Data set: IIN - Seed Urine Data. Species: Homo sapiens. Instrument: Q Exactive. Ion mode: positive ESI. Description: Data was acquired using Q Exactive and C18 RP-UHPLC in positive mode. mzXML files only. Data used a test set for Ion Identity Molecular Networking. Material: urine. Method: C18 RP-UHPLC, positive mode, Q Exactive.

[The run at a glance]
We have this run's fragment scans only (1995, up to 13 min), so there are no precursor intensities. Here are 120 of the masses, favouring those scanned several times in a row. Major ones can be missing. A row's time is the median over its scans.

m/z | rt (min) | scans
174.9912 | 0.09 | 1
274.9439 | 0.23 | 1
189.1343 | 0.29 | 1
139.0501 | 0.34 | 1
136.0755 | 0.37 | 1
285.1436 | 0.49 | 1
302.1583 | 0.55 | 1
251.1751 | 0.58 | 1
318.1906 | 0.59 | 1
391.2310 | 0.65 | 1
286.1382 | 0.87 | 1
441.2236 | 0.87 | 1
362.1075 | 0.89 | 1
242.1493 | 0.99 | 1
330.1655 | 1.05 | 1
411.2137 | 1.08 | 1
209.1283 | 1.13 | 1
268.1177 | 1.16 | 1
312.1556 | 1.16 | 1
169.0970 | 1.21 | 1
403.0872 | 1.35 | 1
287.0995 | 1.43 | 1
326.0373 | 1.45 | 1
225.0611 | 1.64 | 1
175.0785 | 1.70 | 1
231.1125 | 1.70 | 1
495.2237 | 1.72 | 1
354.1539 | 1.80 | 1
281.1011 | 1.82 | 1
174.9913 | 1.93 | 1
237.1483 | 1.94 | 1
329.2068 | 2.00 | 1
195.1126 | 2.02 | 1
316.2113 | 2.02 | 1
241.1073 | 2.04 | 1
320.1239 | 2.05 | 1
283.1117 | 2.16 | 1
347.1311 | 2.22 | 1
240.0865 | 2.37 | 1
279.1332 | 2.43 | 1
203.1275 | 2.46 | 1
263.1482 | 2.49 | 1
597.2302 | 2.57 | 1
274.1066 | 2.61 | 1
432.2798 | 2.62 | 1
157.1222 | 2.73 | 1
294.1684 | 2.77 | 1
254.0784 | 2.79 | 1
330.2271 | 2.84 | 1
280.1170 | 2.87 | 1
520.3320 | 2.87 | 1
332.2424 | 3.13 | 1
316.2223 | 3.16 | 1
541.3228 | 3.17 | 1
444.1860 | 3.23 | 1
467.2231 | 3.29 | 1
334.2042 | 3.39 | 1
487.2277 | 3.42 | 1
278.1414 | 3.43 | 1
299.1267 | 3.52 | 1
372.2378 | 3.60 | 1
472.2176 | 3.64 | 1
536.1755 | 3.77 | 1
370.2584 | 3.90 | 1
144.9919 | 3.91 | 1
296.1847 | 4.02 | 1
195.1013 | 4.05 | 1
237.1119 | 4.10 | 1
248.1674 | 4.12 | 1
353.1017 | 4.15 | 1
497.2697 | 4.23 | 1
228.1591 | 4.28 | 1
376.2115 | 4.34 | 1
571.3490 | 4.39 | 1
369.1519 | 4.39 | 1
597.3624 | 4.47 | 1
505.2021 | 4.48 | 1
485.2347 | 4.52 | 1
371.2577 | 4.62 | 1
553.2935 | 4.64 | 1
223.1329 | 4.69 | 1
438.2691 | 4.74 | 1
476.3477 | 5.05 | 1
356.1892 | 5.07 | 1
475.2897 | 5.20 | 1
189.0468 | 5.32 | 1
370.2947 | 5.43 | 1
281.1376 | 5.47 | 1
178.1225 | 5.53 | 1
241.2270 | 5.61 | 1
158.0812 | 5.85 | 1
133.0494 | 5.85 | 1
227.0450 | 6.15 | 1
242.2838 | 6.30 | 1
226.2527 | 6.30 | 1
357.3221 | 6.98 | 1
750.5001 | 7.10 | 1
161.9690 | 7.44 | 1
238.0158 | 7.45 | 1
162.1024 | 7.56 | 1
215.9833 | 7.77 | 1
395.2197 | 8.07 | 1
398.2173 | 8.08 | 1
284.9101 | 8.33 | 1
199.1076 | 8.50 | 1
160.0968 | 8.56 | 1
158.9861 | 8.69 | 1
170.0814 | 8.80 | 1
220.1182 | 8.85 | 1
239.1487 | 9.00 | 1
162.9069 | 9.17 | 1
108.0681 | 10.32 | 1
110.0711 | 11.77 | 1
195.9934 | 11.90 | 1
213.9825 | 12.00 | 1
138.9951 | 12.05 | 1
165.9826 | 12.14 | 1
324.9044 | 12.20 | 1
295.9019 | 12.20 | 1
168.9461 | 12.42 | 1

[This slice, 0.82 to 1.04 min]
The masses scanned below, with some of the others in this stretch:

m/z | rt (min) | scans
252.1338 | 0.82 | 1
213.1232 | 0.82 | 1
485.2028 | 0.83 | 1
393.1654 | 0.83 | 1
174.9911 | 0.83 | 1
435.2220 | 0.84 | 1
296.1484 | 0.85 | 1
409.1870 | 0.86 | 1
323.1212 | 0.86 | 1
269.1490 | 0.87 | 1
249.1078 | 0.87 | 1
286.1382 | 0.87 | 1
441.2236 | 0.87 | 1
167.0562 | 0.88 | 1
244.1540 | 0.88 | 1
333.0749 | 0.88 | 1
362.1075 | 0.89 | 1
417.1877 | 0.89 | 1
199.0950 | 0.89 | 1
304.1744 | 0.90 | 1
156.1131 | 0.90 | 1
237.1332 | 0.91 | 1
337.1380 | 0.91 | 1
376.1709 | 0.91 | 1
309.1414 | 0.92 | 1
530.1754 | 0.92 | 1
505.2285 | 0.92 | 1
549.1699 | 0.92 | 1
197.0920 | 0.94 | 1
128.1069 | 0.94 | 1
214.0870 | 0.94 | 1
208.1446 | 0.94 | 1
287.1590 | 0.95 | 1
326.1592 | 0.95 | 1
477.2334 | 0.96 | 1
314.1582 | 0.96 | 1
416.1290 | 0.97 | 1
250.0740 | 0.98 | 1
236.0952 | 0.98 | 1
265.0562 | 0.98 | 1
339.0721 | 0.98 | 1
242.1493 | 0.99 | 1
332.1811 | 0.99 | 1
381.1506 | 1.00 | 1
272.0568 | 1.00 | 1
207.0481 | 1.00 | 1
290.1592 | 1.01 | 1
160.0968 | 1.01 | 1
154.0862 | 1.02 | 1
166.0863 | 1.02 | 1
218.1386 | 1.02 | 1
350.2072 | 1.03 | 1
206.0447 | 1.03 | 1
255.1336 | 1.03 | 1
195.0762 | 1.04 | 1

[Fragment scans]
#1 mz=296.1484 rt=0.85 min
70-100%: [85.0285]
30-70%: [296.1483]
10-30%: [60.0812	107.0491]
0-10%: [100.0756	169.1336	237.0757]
C15H22NO5+; most likely C15H21NO5 as [M+H]+. No structure assigned. Estimated probability 0.86.
Chance of each structure for C15H21NO5 [M+H]+: 4-hydroxyphenylacetoylcarnitine, C[N+](C)(C)CC(CC(=O)[O-])OC(=O)Cc1ccc(O)cc1 (0.26); not listed (0.74)
Fragment ions: m/z 60.0812 C3H10N+; m/z 85.0285 C4H5O2+; m/z 100.0756 C5H10NO+ (loss of C10H12O4); m/z 107.0491 C7H7O+ (loss of C8H15NO4); m/z 237.0757 C12H13O5+ (loss of C3H9N); m/z 296.1483 C15H22NO5+ (precursor)

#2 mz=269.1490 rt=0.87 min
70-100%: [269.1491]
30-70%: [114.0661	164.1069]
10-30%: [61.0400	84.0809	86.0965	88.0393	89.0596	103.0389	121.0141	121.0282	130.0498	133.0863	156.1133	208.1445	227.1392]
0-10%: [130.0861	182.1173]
C13H21N2O4+; most likely C13H20N2O4 as [M+H]+. No structure assigned. This scan alone may not settle the call. Estimated probability 0.79.
Fragment ions: m/z 84.0809 C5H10N+ (loss of C8H11NO4); m/z 86.0965 C5H12N+ (loss of C8H9NO4); m/z 88.0393 C3H6NO2+ (loss of C10H15NO2); m/z 89.0596 C4H9O2+ (loss of C9H12N2O2); m/z 103.0389 C4H7O3+ (loss of C9H14N2O); m/z 121.0282 C7H5O2+ (loss of C6H16N2O2); m/z 130.0498 C5H8NO3+ (loss of C8H13NO); m/z 130.0861 C6H12NO2+ (loss of C7H9NO2); m/z 133.0863 C6H13O3+ (loss of C7H8N2O); m/z 164.1069 C10H14NO+ (loss of C3H7NO3); m/z 182.1173 C10H16NO2+ (loss of C3H5NO2); m/z 227.1392 C11H19N2O3+ (loss of C2H2O); m/z 269.1491 C13H21N2O4+ (precursor)

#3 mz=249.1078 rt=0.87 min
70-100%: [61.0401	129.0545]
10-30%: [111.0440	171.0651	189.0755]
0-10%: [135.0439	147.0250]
C9H17N2O6+; most likely C9H16N2O6 as [M+H]+. No structure assigned. Estimated probability 0.76.
Fragment ions: m/z 111.0440 C6H7O2+ (loss of C3H10N2O4); m/z 129.0545 C6H9O3+ (loss of C3H8N2O3); m/z 135.0439 C8H7O2+; m/z 171.0651 C8H11O4+ (loss of CH6N2O2); m/z 189.0755 C8H13O5+ (loss of CH4N2O)

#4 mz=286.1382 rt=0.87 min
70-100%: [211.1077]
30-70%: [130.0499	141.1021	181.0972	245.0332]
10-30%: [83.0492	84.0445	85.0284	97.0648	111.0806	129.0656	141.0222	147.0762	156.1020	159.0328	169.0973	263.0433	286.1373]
C12H20N3O5+; most likely C12H19N3O5 as [M+H]+. No structure assigned. Estimated probability 0.73. Class: Carboxylic acids and derivatives.
Fragment ions: m/z 83.0492 C5H7O+; m/z 84.0445 C4H6NO+; m/z 85.0284 C4H5O2+; m/z 97.0648 C6H9O+ (loss of C6H11N3O4); m/z 111.0806 C7H11O+ (loss of C5H9N3O4); m/z 129.0656 C5H9N2O2+ (loss of C7H11NO3); m/z 130.0499 C5H8NO3+ (loss of C7H12N2O2); m/z 141.1021 C7H13N2O+ (loss of C5H7NO4); m/z 147.0762 C5H11N2O3+ (loss of C7H9NO2); m/z 156.1020 C8H14NO2+ (loss of C4H6N2O3); m/z 169.0973 C8H13N2O2+ (loss of C4H7NO3); m/z 181.0972 C9H13N2O2+ (loss of C3H7NO3); m/z 211.1077 C10H15N2O3+ (loss of C2H5NO2); m/z 286.1373 C12H20N3O5+ (precursor)

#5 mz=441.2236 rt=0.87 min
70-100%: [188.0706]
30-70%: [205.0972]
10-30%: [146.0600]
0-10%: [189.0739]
Formula candidates: C22H37N2O3S2+, score 0.16. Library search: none.

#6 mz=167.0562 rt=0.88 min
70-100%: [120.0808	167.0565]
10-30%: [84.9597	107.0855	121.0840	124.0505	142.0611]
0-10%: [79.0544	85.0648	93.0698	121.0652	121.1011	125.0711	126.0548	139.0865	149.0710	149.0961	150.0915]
C6H7N4O2+; most likely C6H6N4O2 as [M+H]+. No structure assigned. Some main peaks are unassigned, so the spectrum may be mixed.

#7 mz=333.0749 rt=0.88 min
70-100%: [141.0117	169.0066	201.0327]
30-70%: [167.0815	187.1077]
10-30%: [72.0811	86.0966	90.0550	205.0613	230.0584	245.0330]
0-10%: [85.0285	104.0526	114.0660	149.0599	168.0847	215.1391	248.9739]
Tentatively COC(=O)Cc1cn(C2OC(CO)C(O)C2O)c(=S)[nH]c1=O or a related isomer (C12H16N2O7S, [M+H]+). Estimated probability 0.51. Class: Pyrimidine nucleosides.
Chance of each structure: COC(=O)Cc1cn(C2OC(CO)C(O)C2O)c(=S)[nH]c1=O as [M+H]+ (0.38); COC(=O)Cc1cn(C2OC(CO)C(O)C2O)c(=O)[nH]c1=S as [M+H]+ (0.07); COC(=O)CSc1[nH]c(=O)cc[n+]1C1OC(CO)C(O)C1O as [M+H]+ (0.04); not listed (0.51)
Fragment ions: m/z 72.0811 C4H10N+; m/z 85.0285 C4H5O2+; m/z 86.0966 C5H12N+; m/z 90.0550 C3H8NO2+; m/z 104.0526 C4H10NS+; m/z 141.0117 C5H5N2OS+ (loss of C7H12O6); m/z 149.0599 C9H9O2+ (loss of C3H8N2O5S); m/z 167.0815 C8H11N2O2+ (loss of C4H6O5S); m/z 169.0066 C6H5N2O2S+ (loss of C6H12O5); m/z 187.1077 C8H15N2O3+ (loss of C4H2O4S); m/z 201.0327 C7H9N2O3S+ (loss of C5H8O4); m/z 205.0613 C10H9N2O3+

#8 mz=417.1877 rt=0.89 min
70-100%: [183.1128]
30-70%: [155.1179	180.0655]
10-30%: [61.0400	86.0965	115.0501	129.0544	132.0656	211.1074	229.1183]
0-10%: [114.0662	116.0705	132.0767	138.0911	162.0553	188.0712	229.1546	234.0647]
Small ions: 155.1179 C8H15N2O+, 138.0911 C8H12NO+, 132.0656 C5H10NO3+, 129.0544 C6H9O3+, 116.0705 C5H10NO2+, 115.0501 C4H7N2O2+, 114.0662 C4H8N3O+, 86.0965 C5H12N+. Commonly read as 86.0965 (leucine or isoleucine immonium), though other structures fit. Formula candidates: C19H25N6O5+, score 0.10. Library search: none.

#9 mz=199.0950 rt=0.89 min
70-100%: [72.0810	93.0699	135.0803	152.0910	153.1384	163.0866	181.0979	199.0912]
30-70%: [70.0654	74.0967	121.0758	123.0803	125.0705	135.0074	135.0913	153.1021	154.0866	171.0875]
Precursor loses CH2O2 + H2O to 135.0803. Small ions: 171.0875 C6H11N4O2+, 154.0866 C8H12NO2+, 153.1021 C8H13N2O+, 135.0913 C8H11N2+, 135.0803 C9H11O+, 123.0803 C8H11O+, 121.0758 C7H9N2+, 93.0699 C7H9+, 70.0654 C4H8N+. Commonly read as 70.0654 (proline immonium), though other structures fit. No formula scored well. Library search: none.

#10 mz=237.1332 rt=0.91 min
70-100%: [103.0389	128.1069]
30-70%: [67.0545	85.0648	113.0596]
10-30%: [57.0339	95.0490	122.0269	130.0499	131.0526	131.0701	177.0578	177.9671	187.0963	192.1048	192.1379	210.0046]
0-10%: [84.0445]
C10H21O6+; most likely C10H20O6 as [M+H]+. No structure assigned. Estimated probability 0.92.
Fragment ions: m/z 57.0339 C3H5O+ (loss of C7H16O5); m/z 67.0545 C5H7+; m/z 85.0648 C5H9O+ (loss of C5H12O5); m/z 95.0490 C6H7O+; m/z 103.0389 C4H7O3+ (loss of C6H14O3); m/z 113.0596 C6H9O2+; m/z 131.0701 C6H11O3+ (loss of C4H10O3); m/z 187.0963 C9H15O4+

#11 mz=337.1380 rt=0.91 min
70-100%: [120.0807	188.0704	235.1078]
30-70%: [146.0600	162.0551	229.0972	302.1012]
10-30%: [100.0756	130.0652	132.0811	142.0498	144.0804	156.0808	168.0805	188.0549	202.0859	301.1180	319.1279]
C16H21N2O6+; most likely C16H20N2O6 as [M+H]+. No structure assigned. Estimated probability 0.93.
Fragment ions: m/z 100.0756 C5H10NO+; m/z 120.0807 C8H10N+; m/z 130.0652 C9H8N+; m/z 132.0811 C9H10N+; m/z 142.0498 C6H8NO3+ (loss of C10H13NO3); m/z 144.0804 C10H10N+ (loss of C6H11NO6); m/z 146.0600 C9H8NO+ (loss of C7H13NO5); m/z 156.0808 C11H10N+ (loss of C5H11NO6); m/z 162.0551 C9H8NO2+ (loss of C7H13NO4); m/z 168.0805 C12H10N+ (loss of C4H11NO6); m/z 188.0549 C7H10NO5+ (loss of C9H11NO); m/z 188.0704 C11H10NO2+ (loss of C5H11NO4); m/z 202.0859 C12H12NO2+ (loss of C4H9NO4); m/z 229.0972 C13H13N2O2+ (loss of C3H8O4); m/z 235.1078 C12H15N2O3+ (loss of C4H6O3); m/z 301.1180 C16H17N2O4+ (loss of 2 H2O); m/z 302.1012 C16H16NO5+ (loss of H2O + NH3); m/z 319.1279 C16H19N2O5+ (loss of H2O)

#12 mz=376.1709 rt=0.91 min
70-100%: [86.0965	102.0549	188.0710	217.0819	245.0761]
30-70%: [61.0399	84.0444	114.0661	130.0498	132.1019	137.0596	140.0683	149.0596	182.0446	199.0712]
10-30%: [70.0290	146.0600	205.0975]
Tentatively Leu-Asp-Glu, CC(C)CC(N)C(=O)NC(CC(=O)O)C(=O)NC(CCC(=O)O)C(=O)O or a related isomer (C15H25N3O8, [M+H]+). Estimated probability 0.50. Class: Polypeptides.
Fragment ions: m/z 70.0290 C3H4NO+; m/z 84.0444 C4H6NO+; m/z 86.0965 C5H12N+; m/z 102.0549 C4H8NO2+; m/z 114.0661 C4H8N3O+; m/z 130.0498 C5H8NO3+; m/z 132.1019 C6H14NO2+; m/z 137.0596 C8H9O2+; m/z 146.0600 C9H8NO+; m/z 149.0596 C9H9O2+; m/z 182.0446 C8H8NO4+ (loss of C7H18N2O4); m/z 188.0710 C11H10NO2+; m/z 199.0712 C8H11N2O4+ (loss of C7H15NO4); m/z 205.0975 C11H13N2O2+; m/z 217.0819 C8H13N2O5+ (loss of C7H13NO3); m/z 245.0761 C9H13N2O6+ (loss of C6H13NO2)

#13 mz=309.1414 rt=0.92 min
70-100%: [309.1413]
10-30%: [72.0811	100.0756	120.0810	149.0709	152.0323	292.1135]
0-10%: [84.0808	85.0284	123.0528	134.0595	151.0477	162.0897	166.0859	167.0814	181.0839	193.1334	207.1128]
C13H22N2NaO5+; most likely C13H22N2O5 as [M+Na]+. No structure assigned. Estimated probability 0.74.
Fragment ions: m/z 72.0811 C4H10N+; m/z 84.0808 C5H10N+; m/z 85.0284 C4H5O2+; m/z 100.0756 C5H10NO+; m/z 120.0810 C8H10N+ (loss of C5H12NNaO5); m/z 123.0528 C4H8N2NaO+ (loss of C9H14O4); m/z 134.0595 C8H8NO+; m/z 149.0709 C8H9N2O+; m/z 151.0477 C5H8N2NaO2+ (loss of C8H14O3); m/z 152.0323 C5H7NNaO3+ (loss of C8H15NO2); m/z 162.0897 C8H13NNaO+ (loss of C5H9NO4); m/z 166.0859 C9H12NO2+ (loss of C4H10NNaO3); m/z 167.0814 C8H11N2O2+ (loss of C5H11NaO3); m/z 181.0839 C8H14NaO3+ (loss of C5H8N2O2); m/z 193.1334 C11H17N2O+ (loss of C2H5NaO4); m/z 207.1128 C11H15N2O2+; m/z 309.1413 C13H22N2NaO5+ (precursor)

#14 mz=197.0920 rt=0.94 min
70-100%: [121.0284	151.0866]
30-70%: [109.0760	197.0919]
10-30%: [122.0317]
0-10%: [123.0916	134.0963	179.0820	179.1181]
Ion formula C9H13N2O3+; adduct and structure open. Estimated probability 0.99.
Fragment ions: m/z 109.0760 C6H9N2+ (loss of C3H4O3); m/z 121.0284 C7H5O2+ (loss of C2H8N2O); m/z 123.0916 C7H11N2+ (loss of C2H2O3); m/z 151.0866 C8H11N2O+ (loss of CH2O2); m/z 179.0820 C9H11N2O2+ (loss of H2O); m/z 197.0919 C9H13N2O3+ (precursor)

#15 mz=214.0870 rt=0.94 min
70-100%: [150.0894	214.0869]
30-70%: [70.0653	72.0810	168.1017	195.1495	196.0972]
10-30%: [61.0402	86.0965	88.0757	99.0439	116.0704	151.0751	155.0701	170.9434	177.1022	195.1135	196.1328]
Ion formula C8H17NNaO2S+; adduct and structure open. This ion alone may not settle the call.

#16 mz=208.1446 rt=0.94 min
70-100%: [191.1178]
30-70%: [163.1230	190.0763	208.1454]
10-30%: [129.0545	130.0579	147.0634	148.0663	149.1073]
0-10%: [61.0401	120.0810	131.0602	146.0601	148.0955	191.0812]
C11H18N3O+; most likely C11H17N3O as [M+H]+. No structure assigned. Estimated probability 0.71.
Fragment ions: m/z 120.0810 C8H10N+ (loss of C3H8N2O); m/z 149.1073 C9H13N2+ (loss of C2H5NO); m/z 163.1230 C10H15N2+ (loss of CH3NO); m/z 191.1178 C11H15N2O+ (loss of NH3); m/z 208.1454 C11H18N3O+ (precursor)

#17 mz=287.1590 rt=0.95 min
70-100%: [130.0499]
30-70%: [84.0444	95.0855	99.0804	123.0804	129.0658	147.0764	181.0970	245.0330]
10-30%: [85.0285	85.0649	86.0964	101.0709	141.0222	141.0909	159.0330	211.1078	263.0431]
Appears at about the same time as scan 13, and together they fit one molecule, C13H22N2O5, as [M+Na]+ there and [M+H]+ here. So this ion is probably C13H23N2O5+.
Fragment ions: m/z 84.0444 C4H6NO+; m/z 85.0285 C4H5O2+; m/z 85.0649 C5H9O+; m/z 86.0964 C5H12N+; m/z 95.0855 C7H11+ (loss of C6H12N2O5); m/z 99.0804 C6H11O+ (loss of C7H12N2O4); m/z 101.0709 C4H9N2O+ (loss of C9H14O4); m/z 123.0804 C8H11O+ (loss of C5H12N2O4); m/z 129.0658 C5H9N2O2+ (loss of C8H14O3); m/z 130.0499 C5H8NO3+ (loss of C8H15NO2); m/z 141.0909 C8H13O2+ (loss of C5H10N2O3); m/z 147.0764 C5H11N2O3+ (loss of C8H12O2); m/z 181.0970 C9H13N2O2+ (loss of C4H10O3); m/z 211.1078 C10H15N2O3+ (loss of C3H8O2)

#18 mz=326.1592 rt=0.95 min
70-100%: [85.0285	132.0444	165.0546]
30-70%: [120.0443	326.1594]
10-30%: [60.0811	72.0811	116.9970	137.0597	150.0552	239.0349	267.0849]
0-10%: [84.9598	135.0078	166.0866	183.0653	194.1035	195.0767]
C16H24NO6+; most likely C16H23NO6 as [M+H]+. No structure assigned. Estimated probability 0.75.
Fragment ions: m/z 60.0811 C3H10N+; m/z 72.0811 C4H10N+; m/z 85.0285 C4H5O2+; m/z 120.0443 C7H6NO+; m/z 132.0444 C8H6NO+ (loss of C8H18O5); m/z 137.0597 C8H9O2+ (loss of C8H15NO4); m/z 150.0552 C8H8NO2+ (loss of C8H16O4); m/z 165.0546 C9H9O3+ (loss of C7H15NO3); m/z 166.0866 C9H12NO2+ (loss of C7H12O4); m/z 183.0653 C9H11O4+ (loss of C7H13NO2); m/z 267.0849 C13H15O6+ (loss of C3H9N); m/z 326.1594 C16H24NO6+ (precursor)

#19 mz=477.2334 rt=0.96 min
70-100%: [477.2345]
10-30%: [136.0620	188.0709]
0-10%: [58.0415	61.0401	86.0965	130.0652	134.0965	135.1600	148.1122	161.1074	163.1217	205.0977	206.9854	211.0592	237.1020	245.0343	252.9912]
Small ions: 161.1074 C10H13N2+, 148.1122 C10H14N+, 134.0965 C9H12N+, 130.0652 C9H8N+, 86.0965 C5H12N+. Commonly read as 86.0965 (leucine or isoleucine immonium), though other structures fit. No formula scored well. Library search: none.

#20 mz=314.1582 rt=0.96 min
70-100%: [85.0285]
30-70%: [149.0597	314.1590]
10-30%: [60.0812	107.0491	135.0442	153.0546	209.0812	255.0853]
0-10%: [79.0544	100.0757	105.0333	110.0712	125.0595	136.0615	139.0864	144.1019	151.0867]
C15H24NO6+; most likely C15H23NO6 as [M+H]+. No structure assigned. Estimated probability 0.90. Class: Fatty Acyls.
Fragment ions: m/z 60.0812 C3H10N+; m/z 79.0544 C6H7+; m/z 85.0285 C4H5O2+; m/z 100.0757 C5H10NO+; m/z 105.0333 C7H5O+; m/z 107.0491 C7H7O+; m/z 125.0595 C7H9O2+ (loss of C8H15NO4); m/z 135.0442 C8H7O2+ (loss of C7H17NO4); m/z 144.1019 C7H14NO2+ (loss of C8H10O4); m/z 149.0597 C9H9O2+ (loss of C6H15NO4); m/z 153.0546 C8H9O3+ (loss of C7H15NO3); m/z 209.0812 C11H13O4+ (loss of C4H11NO2); m/z 255.0853 C12H15O6+ (loss of C3H9N); m/z 314.1590 C15H24NO6+ (precursor)

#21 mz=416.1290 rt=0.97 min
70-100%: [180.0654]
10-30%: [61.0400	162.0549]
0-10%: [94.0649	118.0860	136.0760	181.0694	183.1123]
Formula candidates: C16H22N3O10+, score 0.89. The first would be C16H21N3O10 as [M+H]+. Assuming C16H22N3O10+: assigned ions: 183.1123 C9H15N2O2+, 180.0654 C9H10NO3+, 162.0549 C9H8NO2+, 136.0760 C8H10NO+, 118.0860 C5H12NO2+, 94.0649 C6H8N+. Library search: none.

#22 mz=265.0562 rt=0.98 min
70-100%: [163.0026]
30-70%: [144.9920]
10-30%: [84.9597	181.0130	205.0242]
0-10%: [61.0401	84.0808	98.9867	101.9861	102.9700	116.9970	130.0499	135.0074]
Small ions: 130.0499 C5H8NO3+. No formula scored well. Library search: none.

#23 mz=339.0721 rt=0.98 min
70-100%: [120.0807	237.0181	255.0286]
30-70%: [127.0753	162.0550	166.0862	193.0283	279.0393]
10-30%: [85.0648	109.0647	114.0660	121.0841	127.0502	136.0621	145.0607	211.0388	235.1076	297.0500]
Small ions: 145.0607 C5H9N2O3+, 127.0753 C7H11O2+, 127.0502 C5H7N2O2+, 120.0807 C8H10N+, 114.0660 C4H8N3O+, 109.0647 C7H9O+, 85.0648 C5H9O+. Commonly read as 120.0807 (phenylalanine immonium), though other structures fit. Formula candidates: C16H11N4O5+, score 0.25. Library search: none.

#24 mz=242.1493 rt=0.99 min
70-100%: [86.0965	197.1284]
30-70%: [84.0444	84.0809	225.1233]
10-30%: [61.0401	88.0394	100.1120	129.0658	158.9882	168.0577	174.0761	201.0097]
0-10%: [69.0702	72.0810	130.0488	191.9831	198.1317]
C11H20N3O3+; most likely C11H19N3O3 as [M+H]+. No structure assigned. Estimated probability 0.74.
Chance of each structure for C11H19N3O3 [M+H]+: CC(C)CC1NC(=O)C(CCC(N)=O)NC1=O (0.18); not listed (0.82)
Fragment ions: m/z 69.0702 C5H9+ (loss of C6H11N3O3); m/z 72.0810 C4H10N+ (loss of C7H10N2O3); m/z 84.0444 C4H6NO+ (loss of C7H14N2O2); m/z 84.0809 C5H10N+ (loss of C6H10N2O3); m/z 86.0965 C5H12N+ (loss of C6H8N2O3); m/z 88.0394 C3H6NO2+ (loss of C8H14N2O); m/z 100.1120 C6H14N+ (loss of C5H6N2O3); m/z 129.0658 C5H9N2O2+ (loss of C6H11NO); m/z 130.0488 C5H8NO3+ (loss of C6H12N2); m/z 197.1284 C10H17N2O2+ (loss of CH3NO); m/z 225.1233 C11H17N2O3+ (loss of NH3)

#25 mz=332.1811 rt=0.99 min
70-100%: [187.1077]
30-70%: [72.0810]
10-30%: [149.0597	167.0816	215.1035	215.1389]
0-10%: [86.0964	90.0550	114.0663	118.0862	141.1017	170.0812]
Tentatively Asp-Val-Val, CC(C)C(NC(=O)C(NC(=O)C(N)CC(=O)O)C(C)C)C(=O)O or a related isomer (C14H25N3O6, [M+H]+). Estimated probability 0.51.
Chance of each structure for C14H25N3O6 [M+H]+: Asp-Val-Val, CC(C)C(NC(=O)C(NC(=O)C(N)CC(=O)O)C(C)C)C(=O)O (0.15); Val-Asp-Val, CC(C)C(N)C(=O)NC(CC(=O)O)C(=O)NC(C(=O)O)C(C)C (0.03); not listed (0.82)
Fragment ions: m/z 72.0810 C4H10N+; m/z 86.0964 C5H12N+; m/z 90.0550 C3H8NO2+; m/z 114.0663 C4H8N3O+; m/z 118.0862 C5H12NO2+; m/z 141.1017 C7H13N2O+ (loss of C7H13NO5); m/z 149.0597 C9H9O2+; m/z 167.0816 C8H11N2O2+ (loss of C6H15NO4); m/z 170.0812 C8H12NO3+ (loss of C6H14N2O3); m/z 187.1077 C8H15N2O3+ (loss of C6H11NO3); m/z 215.1035 C9H15N2O4+ (loss of C5H11NO2); m/z 215.1389 C10H19N2O3+ (loss of C4H7NO3)

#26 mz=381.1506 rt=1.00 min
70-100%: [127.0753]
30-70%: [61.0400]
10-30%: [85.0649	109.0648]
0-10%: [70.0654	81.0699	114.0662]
Small ions: 127.0753 C7H11O2+, 109.0648 C7H9O+, 85.0649 C5H9O+, 81.0699 C6H9+, 70.0654 C4H8N+. No formula scored well. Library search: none.

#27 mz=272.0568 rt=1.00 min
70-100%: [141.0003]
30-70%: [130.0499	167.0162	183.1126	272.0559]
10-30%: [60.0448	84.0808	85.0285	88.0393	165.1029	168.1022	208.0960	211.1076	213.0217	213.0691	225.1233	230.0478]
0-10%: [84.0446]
C9H15NNaO5S+; most likely C9H15NO5S as [M+Na]+. No structure assigned. This scan alone may not settle the call. Estimated probability 0.73.
Fragment ions: m/z 60.0448 C2H6NO+; m/z 84.0446 C4H6NO+ (loss of C5H9NaO4S); m/z 84.0808 C5H10N+ (loss of C4H5NaO5S); m/z 85.0285 C4H5O2+ (loss of C5H10NNaO3S); m/z 88.0393 C3H6NO2+ (loss of C6H9NaO3S); m/z 130.0499 C5H8NO3+ (loss of C4H7NaO2S); m/z 141.0003 C6H5O2S+; m/z 167.0162 C8H7O2S+; m/z 168.1022 C9H14NO2+ (loss of HNaO3S); m/z 213.0217 C9H9O4S+; m/z 230.0478 C9H12NO4S+; m/z 272.0559 C9H15NNaO5S+ (precursor)

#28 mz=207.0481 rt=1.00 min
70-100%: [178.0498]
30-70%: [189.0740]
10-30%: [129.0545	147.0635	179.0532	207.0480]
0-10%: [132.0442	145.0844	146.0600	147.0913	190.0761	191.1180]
C10H8NO4+; most likely C10H7NO4 as [M+H]+. No structure assigned. The selected precursor is its M+1 isotope peak. Estimated probability 0.90.

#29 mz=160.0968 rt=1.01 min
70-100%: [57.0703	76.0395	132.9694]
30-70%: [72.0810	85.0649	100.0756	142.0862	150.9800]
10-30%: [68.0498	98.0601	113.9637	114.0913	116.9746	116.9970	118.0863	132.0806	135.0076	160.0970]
C7H14NO3+; most likely C7H13NO3 as [M+H]+. No structure assigned. Estimated probability 0.99. Class: Carboxylic acids and derivatives.
Chance of each structure for C7H13NO3 [M+H]+: Gly-C5:0, CCCCC(=O)NCC(=O)O (0.10); not listed (0.90)
Fragment ions: m/z 57.0703 C4H9+ (loss of C3H5NO3); m/z 68.0498 C4H6N+ (loss of C3H8O3); m/z 72.0810 C4H10N+ (loss of C3H4O3); m/z 76.0395 C2H6NO2+ (loss of C5H8O); m/z 85.0649 C5H9O+ (loss of C2H5NO2); m/z 98.0601 C5H8NO+ (loss of C2H6O2); m/z 100.0756 C5H10NO+ (loss of C2H4O2); m/z 114.0913 C6H12NO+ (loss of CH2O2); m/z 118.0863 C5H12NO2+ (loss of C2H2O); m/z 142.0862 C7H12NO2+ (loss of H2O); m/z 160.0970 C7H14NO3+ (precursor)

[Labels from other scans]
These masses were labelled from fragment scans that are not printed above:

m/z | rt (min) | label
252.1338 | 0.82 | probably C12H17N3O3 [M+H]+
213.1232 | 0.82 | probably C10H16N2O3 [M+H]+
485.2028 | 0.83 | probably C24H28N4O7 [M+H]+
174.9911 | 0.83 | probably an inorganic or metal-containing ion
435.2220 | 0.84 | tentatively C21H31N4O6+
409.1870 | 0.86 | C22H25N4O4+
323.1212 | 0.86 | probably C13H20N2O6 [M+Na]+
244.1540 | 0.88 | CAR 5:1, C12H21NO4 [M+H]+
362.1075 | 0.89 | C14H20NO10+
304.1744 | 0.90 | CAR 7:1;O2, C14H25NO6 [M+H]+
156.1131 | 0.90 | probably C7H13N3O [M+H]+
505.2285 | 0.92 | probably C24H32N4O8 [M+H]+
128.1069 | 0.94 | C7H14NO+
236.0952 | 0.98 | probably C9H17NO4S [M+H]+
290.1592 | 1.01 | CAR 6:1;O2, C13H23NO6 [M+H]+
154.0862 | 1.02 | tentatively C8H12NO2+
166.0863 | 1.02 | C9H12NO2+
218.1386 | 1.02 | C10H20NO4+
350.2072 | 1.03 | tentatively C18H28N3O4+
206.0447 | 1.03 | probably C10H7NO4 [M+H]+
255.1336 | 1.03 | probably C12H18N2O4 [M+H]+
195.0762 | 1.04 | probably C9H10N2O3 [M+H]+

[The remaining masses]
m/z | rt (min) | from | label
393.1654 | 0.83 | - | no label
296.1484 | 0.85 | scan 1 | probably C15H21NO5 [M+H]+
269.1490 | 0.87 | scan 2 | probably C13H20N2O4 [M+H]+
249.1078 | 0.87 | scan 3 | probably C9H16N2O6 [M+H]+
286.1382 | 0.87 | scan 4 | probably C12H19N3O5 [M+H]+
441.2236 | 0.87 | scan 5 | no label
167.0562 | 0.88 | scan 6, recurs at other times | probably C6H6N4O2 [M+H]+ (the spectrum may be mixed) (perhaps background, or a peak's tail)
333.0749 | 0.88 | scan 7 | tentatively COC(=O)Cc1cn(C2OC(CO)C(O)C2O)c(=S)[nH]c1=O or an isomer, C12H16N2O7S [M+H]+
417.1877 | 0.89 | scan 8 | no label
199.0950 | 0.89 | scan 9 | no label
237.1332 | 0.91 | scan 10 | probably C10H20O6 [M+H]+
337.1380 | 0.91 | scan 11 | probably C16H20N2O6 [M+H]+
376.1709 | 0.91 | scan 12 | tentatively Leu-Asp-Glu or an isomer, C15H25N3O8 [M+H]+
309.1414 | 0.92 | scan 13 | probably C13H22N2O5 [M+Na]+
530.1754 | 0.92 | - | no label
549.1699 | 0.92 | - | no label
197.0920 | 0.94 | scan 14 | C9H13N2O3+
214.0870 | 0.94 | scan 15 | probably C8H17NNaO2S+
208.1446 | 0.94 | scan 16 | probably C11H17N3O [M+H]+
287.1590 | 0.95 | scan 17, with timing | probably [M+H]+ of the molecule that gives 309.1414 (C13H22N2O5)
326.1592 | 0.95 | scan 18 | probably C16H23NO6 [M+H]+
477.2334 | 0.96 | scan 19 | no label
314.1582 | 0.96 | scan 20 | probably C15H23NO6 [M+H]+
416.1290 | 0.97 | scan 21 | no label
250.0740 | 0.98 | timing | probably [M+H]+ of the molecule that gives 272.0568 (C9H15NO5S)
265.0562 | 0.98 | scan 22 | no label
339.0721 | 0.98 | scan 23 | no label
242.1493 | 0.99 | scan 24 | probably C11H19N3O3 [M+H]+
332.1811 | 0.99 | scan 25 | tentatively Asp-Val-Val or an isomer, C14H25N3O6 [M+H]+
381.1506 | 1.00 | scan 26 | no label
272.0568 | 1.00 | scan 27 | probably C9H15NO5S [M+Na]+
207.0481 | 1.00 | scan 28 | perhaps an isotope peak of C10H8NO4+
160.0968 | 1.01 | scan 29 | probably C7H13NO3 [M+H]+

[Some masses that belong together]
- At 0.92 min, 2 masses probably come from one molecule, C13H22N2O5: 309.1414 [M+Na]+ and 287.1590 [M+H]+.
- At 1.00 min, 2 masses probably come from one molecule, C9H15NO5S: 272.0568 [M+Na]+ and 250.0740 [M+H]+.